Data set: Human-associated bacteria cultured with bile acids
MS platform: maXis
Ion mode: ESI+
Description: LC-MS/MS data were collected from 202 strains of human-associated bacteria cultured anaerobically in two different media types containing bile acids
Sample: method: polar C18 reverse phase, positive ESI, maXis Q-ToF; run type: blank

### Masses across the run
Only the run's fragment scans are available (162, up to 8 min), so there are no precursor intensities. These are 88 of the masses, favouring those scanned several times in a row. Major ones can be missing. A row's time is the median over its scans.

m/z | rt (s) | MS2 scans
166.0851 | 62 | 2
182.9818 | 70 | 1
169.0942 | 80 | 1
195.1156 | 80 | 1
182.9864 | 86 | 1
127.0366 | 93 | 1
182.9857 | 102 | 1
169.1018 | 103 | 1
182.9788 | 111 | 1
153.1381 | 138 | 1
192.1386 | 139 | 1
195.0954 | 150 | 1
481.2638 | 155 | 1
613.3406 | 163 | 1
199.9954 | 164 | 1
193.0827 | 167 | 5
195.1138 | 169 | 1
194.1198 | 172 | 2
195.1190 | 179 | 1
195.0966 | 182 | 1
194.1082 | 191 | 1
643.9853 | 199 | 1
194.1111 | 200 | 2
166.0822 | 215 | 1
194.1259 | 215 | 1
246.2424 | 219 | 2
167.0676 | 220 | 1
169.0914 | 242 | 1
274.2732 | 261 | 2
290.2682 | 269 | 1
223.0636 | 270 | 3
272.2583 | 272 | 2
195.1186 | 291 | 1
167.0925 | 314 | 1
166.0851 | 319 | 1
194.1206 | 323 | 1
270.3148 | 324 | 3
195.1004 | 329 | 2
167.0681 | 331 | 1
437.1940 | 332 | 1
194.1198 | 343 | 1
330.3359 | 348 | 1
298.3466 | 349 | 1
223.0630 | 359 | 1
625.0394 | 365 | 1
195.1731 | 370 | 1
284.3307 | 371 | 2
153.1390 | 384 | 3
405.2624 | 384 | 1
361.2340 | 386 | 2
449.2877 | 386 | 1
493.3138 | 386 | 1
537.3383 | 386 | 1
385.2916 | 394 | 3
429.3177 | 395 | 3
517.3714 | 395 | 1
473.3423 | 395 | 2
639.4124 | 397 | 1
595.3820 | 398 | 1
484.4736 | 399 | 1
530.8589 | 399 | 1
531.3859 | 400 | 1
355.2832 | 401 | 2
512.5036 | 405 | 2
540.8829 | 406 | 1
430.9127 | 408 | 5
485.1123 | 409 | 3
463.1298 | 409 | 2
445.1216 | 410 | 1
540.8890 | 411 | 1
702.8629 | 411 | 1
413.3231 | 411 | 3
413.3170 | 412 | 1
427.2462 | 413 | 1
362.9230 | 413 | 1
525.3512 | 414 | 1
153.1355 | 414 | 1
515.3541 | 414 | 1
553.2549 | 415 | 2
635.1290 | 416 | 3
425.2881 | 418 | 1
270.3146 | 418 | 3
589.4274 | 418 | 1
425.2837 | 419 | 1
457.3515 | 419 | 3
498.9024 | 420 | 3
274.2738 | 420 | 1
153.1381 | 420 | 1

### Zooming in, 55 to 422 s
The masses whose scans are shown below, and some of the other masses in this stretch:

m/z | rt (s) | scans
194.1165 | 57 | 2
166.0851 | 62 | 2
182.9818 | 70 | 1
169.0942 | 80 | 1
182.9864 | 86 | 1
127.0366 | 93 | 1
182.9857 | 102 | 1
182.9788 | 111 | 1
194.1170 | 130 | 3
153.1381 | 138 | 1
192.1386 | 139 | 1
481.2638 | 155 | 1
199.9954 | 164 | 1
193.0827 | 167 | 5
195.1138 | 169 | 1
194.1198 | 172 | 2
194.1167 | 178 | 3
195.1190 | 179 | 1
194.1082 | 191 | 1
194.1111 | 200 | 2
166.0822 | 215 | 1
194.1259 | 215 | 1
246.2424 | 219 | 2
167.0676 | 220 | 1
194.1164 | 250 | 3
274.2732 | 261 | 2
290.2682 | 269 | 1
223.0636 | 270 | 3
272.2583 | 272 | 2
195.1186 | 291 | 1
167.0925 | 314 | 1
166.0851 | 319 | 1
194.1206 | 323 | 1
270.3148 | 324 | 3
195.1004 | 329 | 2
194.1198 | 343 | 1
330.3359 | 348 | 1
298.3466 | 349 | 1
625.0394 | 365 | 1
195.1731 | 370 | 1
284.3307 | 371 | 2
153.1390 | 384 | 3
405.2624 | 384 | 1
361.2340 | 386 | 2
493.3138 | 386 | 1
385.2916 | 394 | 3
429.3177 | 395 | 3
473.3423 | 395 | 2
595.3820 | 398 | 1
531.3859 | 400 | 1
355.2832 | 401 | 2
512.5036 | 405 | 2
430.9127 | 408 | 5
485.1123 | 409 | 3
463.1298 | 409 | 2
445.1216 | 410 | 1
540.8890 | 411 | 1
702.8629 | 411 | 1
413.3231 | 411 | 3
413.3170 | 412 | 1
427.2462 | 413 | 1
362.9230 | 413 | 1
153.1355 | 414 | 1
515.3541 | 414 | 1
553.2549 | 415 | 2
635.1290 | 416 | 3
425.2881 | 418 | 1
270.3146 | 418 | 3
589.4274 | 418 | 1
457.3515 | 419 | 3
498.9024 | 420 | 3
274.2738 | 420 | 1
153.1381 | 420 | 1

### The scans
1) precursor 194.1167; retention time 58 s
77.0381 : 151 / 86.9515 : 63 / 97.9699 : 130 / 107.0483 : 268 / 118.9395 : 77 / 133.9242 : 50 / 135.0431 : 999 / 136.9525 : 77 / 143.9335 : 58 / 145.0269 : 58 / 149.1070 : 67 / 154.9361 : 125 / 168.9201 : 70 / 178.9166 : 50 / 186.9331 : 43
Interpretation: Ion formula C11H16NO2+; adduct and structure open. This scan alone may not settle the call.
Peaks:
  135.0431 C8H7O2+
  107.0483 C7H7O+
  77.0381 C6H5+

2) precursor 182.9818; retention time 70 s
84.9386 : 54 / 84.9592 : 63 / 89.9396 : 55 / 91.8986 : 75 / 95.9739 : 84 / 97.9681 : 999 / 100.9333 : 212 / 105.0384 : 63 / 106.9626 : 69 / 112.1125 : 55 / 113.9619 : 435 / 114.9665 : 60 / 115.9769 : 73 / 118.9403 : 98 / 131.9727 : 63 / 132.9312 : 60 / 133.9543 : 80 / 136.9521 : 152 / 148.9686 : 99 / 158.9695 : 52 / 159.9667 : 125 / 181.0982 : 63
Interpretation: Likely inorganic or metal-containing ion.

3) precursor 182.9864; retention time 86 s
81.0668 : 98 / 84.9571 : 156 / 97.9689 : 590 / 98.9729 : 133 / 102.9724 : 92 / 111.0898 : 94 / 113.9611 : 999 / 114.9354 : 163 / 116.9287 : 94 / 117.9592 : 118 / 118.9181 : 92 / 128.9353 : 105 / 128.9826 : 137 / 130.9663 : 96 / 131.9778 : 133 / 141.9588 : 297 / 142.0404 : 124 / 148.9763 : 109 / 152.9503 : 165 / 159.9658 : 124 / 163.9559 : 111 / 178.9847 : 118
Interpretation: Likely inorganic or metal-containing ion.

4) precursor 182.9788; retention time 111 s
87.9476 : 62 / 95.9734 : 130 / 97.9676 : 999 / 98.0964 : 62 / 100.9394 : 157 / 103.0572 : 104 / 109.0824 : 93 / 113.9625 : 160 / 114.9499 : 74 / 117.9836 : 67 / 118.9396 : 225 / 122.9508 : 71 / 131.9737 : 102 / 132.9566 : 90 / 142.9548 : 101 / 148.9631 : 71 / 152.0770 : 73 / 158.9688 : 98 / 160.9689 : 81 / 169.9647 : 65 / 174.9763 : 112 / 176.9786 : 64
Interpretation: Likely inorganic or metal-containing ion.

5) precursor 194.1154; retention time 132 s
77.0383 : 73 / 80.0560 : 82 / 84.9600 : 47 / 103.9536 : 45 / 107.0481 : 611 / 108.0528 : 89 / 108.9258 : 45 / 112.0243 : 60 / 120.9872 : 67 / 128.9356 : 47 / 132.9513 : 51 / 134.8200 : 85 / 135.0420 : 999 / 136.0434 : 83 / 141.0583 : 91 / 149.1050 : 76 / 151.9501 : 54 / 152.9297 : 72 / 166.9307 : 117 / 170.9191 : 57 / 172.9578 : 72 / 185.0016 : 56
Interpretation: Losses from the precursor: C3H9N to 135.0420. By mass alone: 77.0383 C6H5+.

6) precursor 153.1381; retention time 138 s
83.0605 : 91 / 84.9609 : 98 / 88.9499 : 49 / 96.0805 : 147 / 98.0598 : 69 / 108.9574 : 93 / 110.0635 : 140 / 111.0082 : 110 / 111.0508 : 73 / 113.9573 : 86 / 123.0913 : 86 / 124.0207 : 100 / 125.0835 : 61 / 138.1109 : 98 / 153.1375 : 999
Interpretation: Ion formula probably C9H17N2+. This scan alone may not settle the call.

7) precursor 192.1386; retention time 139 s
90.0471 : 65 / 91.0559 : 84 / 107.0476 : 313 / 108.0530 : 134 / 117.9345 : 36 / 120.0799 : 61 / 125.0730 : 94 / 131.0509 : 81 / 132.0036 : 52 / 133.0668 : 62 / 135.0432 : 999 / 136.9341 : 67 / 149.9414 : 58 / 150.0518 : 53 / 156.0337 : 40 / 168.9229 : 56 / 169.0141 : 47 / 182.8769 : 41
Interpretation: Ion formula C12H18NO+; adduct and structure open. This scan alone may not settle the call. Some main peaks are unassigned, so the spectrum may be mixed.

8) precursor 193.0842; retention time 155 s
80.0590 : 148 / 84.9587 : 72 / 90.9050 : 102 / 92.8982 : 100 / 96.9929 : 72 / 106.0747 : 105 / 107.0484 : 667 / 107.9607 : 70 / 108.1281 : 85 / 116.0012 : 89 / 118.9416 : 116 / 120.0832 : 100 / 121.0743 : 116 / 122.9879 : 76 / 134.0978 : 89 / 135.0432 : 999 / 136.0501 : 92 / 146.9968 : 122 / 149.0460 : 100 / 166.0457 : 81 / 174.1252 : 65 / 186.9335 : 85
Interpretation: Ion formula probably C9H14NaO3+. This scan alone may not settle the call.

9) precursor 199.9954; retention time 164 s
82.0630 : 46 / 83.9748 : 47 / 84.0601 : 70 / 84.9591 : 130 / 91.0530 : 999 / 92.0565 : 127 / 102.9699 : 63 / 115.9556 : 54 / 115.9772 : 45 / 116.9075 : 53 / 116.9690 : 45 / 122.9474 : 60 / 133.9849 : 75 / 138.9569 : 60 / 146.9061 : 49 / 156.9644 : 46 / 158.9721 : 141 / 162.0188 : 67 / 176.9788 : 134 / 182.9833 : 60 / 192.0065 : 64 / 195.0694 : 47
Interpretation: Likely inorganic or metal-containing ion.

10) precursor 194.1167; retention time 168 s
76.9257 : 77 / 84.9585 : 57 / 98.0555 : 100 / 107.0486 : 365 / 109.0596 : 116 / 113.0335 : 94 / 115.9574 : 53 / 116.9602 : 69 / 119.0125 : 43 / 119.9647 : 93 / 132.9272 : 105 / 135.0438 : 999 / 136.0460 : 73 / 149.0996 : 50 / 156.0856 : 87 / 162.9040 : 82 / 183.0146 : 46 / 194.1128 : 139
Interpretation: Ion formula C11H16NO2+; adduct and structure open. This scan alone may not settle the call.
Possible structures for C11H16NO2 [M]+ (probability):
  (4-carboxyphenyl)methyl-trimethylazanium, C[N+](C)(C)Cc1ccc(C(=O)O)cc1 (24%)
  other (76%)
Peaks:
  135.0438 C8H7O2+
  107.0486 C7H7O+

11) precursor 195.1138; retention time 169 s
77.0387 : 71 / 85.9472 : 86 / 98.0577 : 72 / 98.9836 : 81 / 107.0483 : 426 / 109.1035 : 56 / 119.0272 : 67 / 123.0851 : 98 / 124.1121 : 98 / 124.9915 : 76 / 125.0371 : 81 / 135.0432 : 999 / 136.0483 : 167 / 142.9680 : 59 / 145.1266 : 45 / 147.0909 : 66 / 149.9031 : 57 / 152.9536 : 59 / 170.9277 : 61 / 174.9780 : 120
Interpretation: Ion formula C10H15N2O2+; adduct and structure open. This scan alone may not settle the call.
Peaks:
  147.0909 C9H11N2+
  135.0432 C8H7O2+
  124.1121 C8H14N+
  107.0483 C7H7O+
  77.0387 C6H5+

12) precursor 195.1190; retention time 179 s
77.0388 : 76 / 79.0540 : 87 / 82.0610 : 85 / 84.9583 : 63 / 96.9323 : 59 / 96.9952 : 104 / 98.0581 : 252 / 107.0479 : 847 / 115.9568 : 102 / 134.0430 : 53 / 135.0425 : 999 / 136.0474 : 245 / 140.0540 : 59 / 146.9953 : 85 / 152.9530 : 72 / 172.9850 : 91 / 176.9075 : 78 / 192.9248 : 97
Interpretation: By mass alone: 79.0540 C6H7+, 77.0388 C6H5+.

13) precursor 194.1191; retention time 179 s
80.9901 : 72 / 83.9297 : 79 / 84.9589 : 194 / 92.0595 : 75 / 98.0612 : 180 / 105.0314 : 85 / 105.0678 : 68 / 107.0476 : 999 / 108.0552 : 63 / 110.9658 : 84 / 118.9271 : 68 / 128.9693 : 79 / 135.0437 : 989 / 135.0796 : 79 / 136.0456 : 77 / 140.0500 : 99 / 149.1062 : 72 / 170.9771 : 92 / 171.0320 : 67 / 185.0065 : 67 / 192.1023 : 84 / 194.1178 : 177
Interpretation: Unassigned.

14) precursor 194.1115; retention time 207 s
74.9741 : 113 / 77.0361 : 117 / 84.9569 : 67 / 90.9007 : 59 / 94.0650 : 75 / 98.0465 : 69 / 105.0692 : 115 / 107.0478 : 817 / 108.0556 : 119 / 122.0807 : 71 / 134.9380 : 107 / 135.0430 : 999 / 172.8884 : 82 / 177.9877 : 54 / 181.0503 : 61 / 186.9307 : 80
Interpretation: By mass alone: 122.0807 C4H12NO3+.

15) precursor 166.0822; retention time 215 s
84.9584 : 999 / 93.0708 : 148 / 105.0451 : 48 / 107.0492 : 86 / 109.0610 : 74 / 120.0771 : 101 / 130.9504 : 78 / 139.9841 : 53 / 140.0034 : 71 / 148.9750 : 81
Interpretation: Losses from the precursor: CH2O2 to 120.0771. By mass alone: 93.0708 C7H9+.

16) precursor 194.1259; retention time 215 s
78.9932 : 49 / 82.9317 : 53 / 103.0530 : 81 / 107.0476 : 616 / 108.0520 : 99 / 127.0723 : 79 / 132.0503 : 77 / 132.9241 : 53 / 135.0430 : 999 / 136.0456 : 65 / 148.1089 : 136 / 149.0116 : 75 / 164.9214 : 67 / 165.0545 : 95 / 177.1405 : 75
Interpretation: Ion formula C12H17O2+; adduct and structure open. What was isolated is the M+1 isotope of that ion.

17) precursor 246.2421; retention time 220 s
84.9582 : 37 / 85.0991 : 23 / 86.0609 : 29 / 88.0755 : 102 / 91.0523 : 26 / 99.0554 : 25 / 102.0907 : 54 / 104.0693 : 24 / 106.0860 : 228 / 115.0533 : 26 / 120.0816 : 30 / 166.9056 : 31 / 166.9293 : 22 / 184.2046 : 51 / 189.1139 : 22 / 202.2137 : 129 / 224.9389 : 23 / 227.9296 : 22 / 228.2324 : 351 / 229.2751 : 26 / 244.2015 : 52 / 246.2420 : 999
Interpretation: Ion formula C14H32NO2+; adduct and structure open. This scan alone may not settle the call.
Peaks:
  246.2420 C14H32NO2+ precursor
  228.2324 C14H30NO+
  106.0860 C4H12NO2+
  102.0907 C5H12NO+
  88.0755 C4H10NO+
  86.0609 C4H8NO+

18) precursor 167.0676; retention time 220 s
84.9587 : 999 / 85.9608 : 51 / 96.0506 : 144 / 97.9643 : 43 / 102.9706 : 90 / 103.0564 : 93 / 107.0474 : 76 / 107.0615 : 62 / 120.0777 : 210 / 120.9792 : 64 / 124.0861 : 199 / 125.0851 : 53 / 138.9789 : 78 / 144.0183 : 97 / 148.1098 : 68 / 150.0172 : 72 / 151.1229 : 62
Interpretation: Likely inorganic or metal-containing ion. This scan alone may not settle the call.

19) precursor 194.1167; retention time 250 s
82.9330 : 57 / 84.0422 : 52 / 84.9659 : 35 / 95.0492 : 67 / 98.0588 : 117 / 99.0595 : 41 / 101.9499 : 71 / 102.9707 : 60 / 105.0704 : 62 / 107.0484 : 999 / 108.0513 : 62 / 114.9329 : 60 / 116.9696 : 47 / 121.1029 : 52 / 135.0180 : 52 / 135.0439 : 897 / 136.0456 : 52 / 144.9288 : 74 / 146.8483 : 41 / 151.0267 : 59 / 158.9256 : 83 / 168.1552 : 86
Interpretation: Ion formula C11H16NO2+; adduct and structure open. This scan alone may not settle the call.
Peaks:
  135.0439 C8H7O2+
  107.0484 C7H7O+
  105.0704 C8H9+
  95.0492 C6H7O+

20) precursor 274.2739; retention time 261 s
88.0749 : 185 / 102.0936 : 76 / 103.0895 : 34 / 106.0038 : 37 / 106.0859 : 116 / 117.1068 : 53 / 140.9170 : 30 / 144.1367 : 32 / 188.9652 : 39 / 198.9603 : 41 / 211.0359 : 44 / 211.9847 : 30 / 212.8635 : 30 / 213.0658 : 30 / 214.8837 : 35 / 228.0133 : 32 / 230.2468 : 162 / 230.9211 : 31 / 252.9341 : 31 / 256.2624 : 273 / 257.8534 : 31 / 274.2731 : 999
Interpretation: Tentatively Lauryldiethanolamine, CCCCCCCCCCCCN(CCO)CCO or a related isomer (C16H35NO2, [M+H]+). Likely class: Organonitrogen compounds.
Peaks:
  274.2731 C16H36NO2+ precursor
  256.2624 C16H34NO+
  230.2468 C14H32NO+
  106.0859 C4H12NO2+
  88.0749 C4H10NO+

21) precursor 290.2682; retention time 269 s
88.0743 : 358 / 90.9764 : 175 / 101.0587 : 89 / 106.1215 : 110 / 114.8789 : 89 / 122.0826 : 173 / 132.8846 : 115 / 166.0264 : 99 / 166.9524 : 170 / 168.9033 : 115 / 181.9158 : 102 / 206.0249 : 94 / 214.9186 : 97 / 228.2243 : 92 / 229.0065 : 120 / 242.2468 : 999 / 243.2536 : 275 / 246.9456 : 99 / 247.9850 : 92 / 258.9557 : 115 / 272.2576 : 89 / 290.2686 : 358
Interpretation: Ion formula probably C16H36NO3+.

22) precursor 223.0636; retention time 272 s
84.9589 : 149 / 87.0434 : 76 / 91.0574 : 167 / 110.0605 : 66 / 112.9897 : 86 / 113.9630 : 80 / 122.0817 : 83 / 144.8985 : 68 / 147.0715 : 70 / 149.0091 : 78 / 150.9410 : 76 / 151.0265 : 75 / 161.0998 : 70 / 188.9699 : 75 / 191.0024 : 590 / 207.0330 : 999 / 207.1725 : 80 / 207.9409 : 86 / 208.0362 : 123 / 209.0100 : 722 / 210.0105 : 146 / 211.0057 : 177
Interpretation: Ion formula probably C9H19S3+. This scan alone may not settle the call. Some main peaks are unassigned, so the spectrum may be mixed.

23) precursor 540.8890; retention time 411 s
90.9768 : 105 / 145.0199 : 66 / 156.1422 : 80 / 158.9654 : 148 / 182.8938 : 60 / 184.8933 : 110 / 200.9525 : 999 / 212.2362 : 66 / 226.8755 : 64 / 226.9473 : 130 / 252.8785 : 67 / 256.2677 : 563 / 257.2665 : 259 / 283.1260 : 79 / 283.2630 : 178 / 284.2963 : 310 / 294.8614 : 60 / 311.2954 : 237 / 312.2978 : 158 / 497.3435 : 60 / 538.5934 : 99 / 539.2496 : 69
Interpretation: Likely inorganic or metal-containing ion. This scan alone may not settle the call.

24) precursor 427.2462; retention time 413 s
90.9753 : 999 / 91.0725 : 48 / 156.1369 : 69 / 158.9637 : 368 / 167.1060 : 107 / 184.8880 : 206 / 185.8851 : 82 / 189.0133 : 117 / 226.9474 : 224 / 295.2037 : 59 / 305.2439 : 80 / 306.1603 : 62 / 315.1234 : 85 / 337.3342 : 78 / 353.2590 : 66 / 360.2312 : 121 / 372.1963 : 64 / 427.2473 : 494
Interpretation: Ion formula probably C24H36NaO5+. This scan alone may not settle the call. Some main peaks are unassigned, so the spectrum may be mixed.

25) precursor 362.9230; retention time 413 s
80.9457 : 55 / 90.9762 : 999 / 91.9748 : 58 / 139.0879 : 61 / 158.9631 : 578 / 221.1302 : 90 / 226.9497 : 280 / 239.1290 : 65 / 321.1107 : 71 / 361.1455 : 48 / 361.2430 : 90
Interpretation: Likely salt cluster ion.

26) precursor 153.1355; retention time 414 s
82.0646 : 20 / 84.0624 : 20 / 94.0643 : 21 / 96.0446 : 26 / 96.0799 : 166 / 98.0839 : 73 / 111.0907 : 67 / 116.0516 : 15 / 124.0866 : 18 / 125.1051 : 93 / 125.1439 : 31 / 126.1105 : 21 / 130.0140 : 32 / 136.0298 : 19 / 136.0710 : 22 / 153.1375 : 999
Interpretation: Losses from the precursor: C2H4 to 125.1051.

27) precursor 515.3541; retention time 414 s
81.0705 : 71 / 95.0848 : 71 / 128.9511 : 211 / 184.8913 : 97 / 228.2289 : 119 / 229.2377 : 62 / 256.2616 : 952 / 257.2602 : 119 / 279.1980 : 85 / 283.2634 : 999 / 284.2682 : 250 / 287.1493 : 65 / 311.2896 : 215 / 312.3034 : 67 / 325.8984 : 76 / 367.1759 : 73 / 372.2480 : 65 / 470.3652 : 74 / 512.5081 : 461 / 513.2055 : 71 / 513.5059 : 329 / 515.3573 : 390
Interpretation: By mass alone: 95.0848 C7H11+, 81.0705 C6H9+.

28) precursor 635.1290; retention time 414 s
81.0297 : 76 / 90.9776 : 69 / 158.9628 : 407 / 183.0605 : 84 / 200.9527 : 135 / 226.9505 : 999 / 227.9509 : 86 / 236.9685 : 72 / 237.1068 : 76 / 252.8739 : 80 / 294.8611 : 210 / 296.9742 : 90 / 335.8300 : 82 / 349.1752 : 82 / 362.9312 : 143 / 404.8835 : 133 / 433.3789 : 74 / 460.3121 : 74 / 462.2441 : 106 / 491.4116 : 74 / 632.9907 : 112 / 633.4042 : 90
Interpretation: Likely inorganic or metal-containing ion. This scan alone may not settle the call.

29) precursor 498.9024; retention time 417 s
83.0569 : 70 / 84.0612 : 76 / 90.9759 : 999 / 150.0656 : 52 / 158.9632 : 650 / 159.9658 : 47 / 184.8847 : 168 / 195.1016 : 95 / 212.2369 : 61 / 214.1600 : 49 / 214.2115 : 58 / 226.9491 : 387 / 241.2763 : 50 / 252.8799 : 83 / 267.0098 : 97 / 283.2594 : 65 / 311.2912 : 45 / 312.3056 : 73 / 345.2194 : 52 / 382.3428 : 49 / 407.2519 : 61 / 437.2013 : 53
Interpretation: Likely salt cluster ion.

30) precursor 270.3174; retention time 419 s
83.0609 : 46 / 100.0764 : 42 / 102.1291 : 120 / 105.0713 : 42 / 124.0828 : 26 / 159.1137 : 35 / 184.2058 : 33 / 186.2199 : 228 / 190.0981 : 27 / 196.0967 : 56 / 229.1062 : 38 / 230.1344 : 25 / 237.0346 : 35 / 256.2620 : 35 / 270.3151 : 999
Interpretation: Ion formula C18H40N+; adduct and structure open. This scan alone may not settle the call.

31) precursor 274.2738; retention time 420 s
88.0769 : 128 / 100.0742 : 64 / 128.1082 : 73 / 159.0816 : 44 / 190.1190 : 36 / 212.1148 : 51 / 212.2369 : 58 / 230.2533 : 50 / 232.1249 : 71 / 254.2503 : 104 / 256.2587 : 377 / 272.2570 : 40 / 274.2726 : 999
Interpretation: C16H36NO2+; most likely C16H35NO2 as [M+H]+. No structure assigned.

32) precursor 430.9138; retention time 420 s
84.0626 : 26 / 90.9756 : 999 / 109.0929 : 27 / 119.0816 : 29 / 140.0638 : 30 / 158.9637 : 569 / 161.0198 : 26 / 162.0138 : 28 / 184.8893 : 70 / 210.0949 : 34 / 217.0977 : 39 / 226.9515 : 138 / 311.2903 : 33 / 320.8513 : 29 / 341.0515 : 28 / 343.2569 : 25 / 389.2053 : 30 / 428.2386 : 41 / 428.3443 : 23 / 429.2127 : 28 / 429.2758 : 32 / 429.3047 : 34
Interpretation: Likely salt cluster ion.

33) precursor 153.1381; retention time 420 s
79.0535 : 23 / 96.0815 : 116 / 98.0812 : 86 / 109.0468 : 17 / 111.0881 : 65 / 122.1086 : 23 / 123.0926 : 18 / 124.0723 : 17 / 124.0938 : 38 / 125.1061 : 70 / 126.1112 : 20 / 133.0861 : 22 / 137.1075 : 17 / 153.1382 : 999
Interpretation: Ion formula C9H17N2+; adduct and structure open. This scan alone may not settle the call.

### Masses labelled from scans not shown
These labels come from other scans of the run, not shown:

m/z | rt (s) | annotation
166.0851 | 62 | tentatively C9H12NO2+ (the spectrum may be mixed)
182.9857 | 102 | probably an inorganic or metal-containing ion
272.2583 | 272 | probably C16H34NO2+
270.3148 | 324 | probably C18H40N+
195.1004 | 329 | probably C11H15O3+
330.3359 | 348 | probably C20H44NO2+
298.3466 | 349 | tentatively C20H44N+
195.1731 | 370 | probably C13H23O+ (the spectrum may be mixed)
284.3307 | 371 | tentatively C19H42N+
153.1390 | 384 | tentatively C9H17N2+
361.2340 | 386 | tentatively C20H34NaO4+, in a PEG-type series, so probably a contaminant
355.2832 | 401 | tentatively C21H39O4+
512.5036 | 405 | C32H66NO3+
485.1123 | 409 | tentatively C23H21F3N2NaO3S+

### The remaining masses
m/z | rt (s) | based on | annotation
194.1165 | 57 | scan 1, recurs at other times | probably C11H16NO2+ (perhaps background, or a peak's tail)
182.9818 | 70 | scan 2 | probably an inorganic or metal-containing ion
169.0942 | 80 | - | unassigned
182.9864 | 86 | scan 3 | probably an inorganic or metal-containing ion
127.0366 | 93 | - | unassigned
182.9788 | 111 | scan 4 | probably an inorganic or metal-containing ion
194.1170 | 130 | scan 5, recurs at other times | unassigned (perhaps background, or a peak's tail)
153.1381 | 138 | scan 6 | tentatively C9H17N2+
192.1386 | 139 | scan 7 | probably C12H18NO+ (the spectrum may be mixed)
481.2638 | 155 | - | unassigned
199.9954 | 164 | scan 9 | probably an inorganic or metal-containing ion
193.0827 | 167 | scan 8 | tentatively C9H14NaO3+
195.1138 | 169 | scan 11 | probably C10H15N2O2+
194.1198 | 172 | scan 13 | unassigned
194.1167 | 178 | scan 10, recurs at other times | probably C11H16NO2+ (perhaps background, or a peak's tail)
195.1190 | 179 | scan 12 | unassigned
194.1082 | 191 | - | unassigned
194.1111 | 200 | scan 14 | unassigned
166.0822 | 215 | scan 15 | unassigned
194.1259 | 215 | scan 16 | perhaps an isotope peak of C12H17O2+
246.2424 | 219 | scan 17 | probably C14H32NO2+
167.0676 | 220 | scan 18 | probably an inorganic or metal-containing ion
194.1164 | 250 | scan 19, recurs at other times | probably C11H16NO2+ (perhaps background, or a peak's tail)
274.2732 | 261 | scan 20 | tentatively Lauryldiethanolamine or an isomer, C16H35NO2 [M+H]+, usually a lab contaminant
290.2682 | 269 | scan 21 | tentatively C16H36NO3+
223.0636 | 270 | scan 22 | tentatively C9H19S3+ (the spectrum may be mixed)
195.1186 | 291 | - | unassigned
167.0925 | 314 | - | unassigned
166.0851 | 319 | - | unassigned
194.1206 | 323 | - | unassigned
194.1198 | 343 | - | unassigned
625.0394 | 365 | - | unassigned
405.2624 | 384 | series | likely a PEG-type polymer or detergent, in a series 44.026 Da apart in neutral mass
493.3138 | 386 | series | likely a PEG-type polymer or detergent, in a series 44.026 Da apart in neutral mass
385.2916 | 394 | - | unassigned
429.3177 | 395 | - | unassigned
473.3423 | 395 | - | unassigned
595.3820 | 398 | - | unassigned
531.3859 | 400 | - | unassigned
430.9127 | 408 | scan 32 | probably a salt cluster ion
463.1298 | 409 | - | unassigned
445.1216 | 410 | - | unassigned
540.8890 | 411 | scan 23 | probably an inorganic or metal-containing ion
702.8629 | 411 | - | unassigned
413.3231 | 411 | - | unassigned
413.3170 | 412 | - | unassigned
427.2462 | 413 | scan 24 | tentatively C24H36NaO5+ (the spectrum may be mixed)
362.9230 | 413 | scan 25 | probably a salt cluster ion
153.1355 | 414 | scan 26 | unassigned
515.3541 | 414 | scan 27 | unassigned
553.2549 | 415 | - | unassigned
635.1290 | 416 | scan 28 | probably an inorganic or metal-containing ion
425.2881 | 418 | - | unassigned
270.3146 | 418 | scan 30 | probably C18H40N+
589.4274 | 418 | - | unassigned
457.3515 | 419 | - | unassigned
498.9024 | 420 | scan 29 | probably a salt cluster ion
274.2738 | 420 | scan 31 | probably C16H35NO2 [M+H]+
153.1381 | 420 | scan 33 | probably C9H17N2+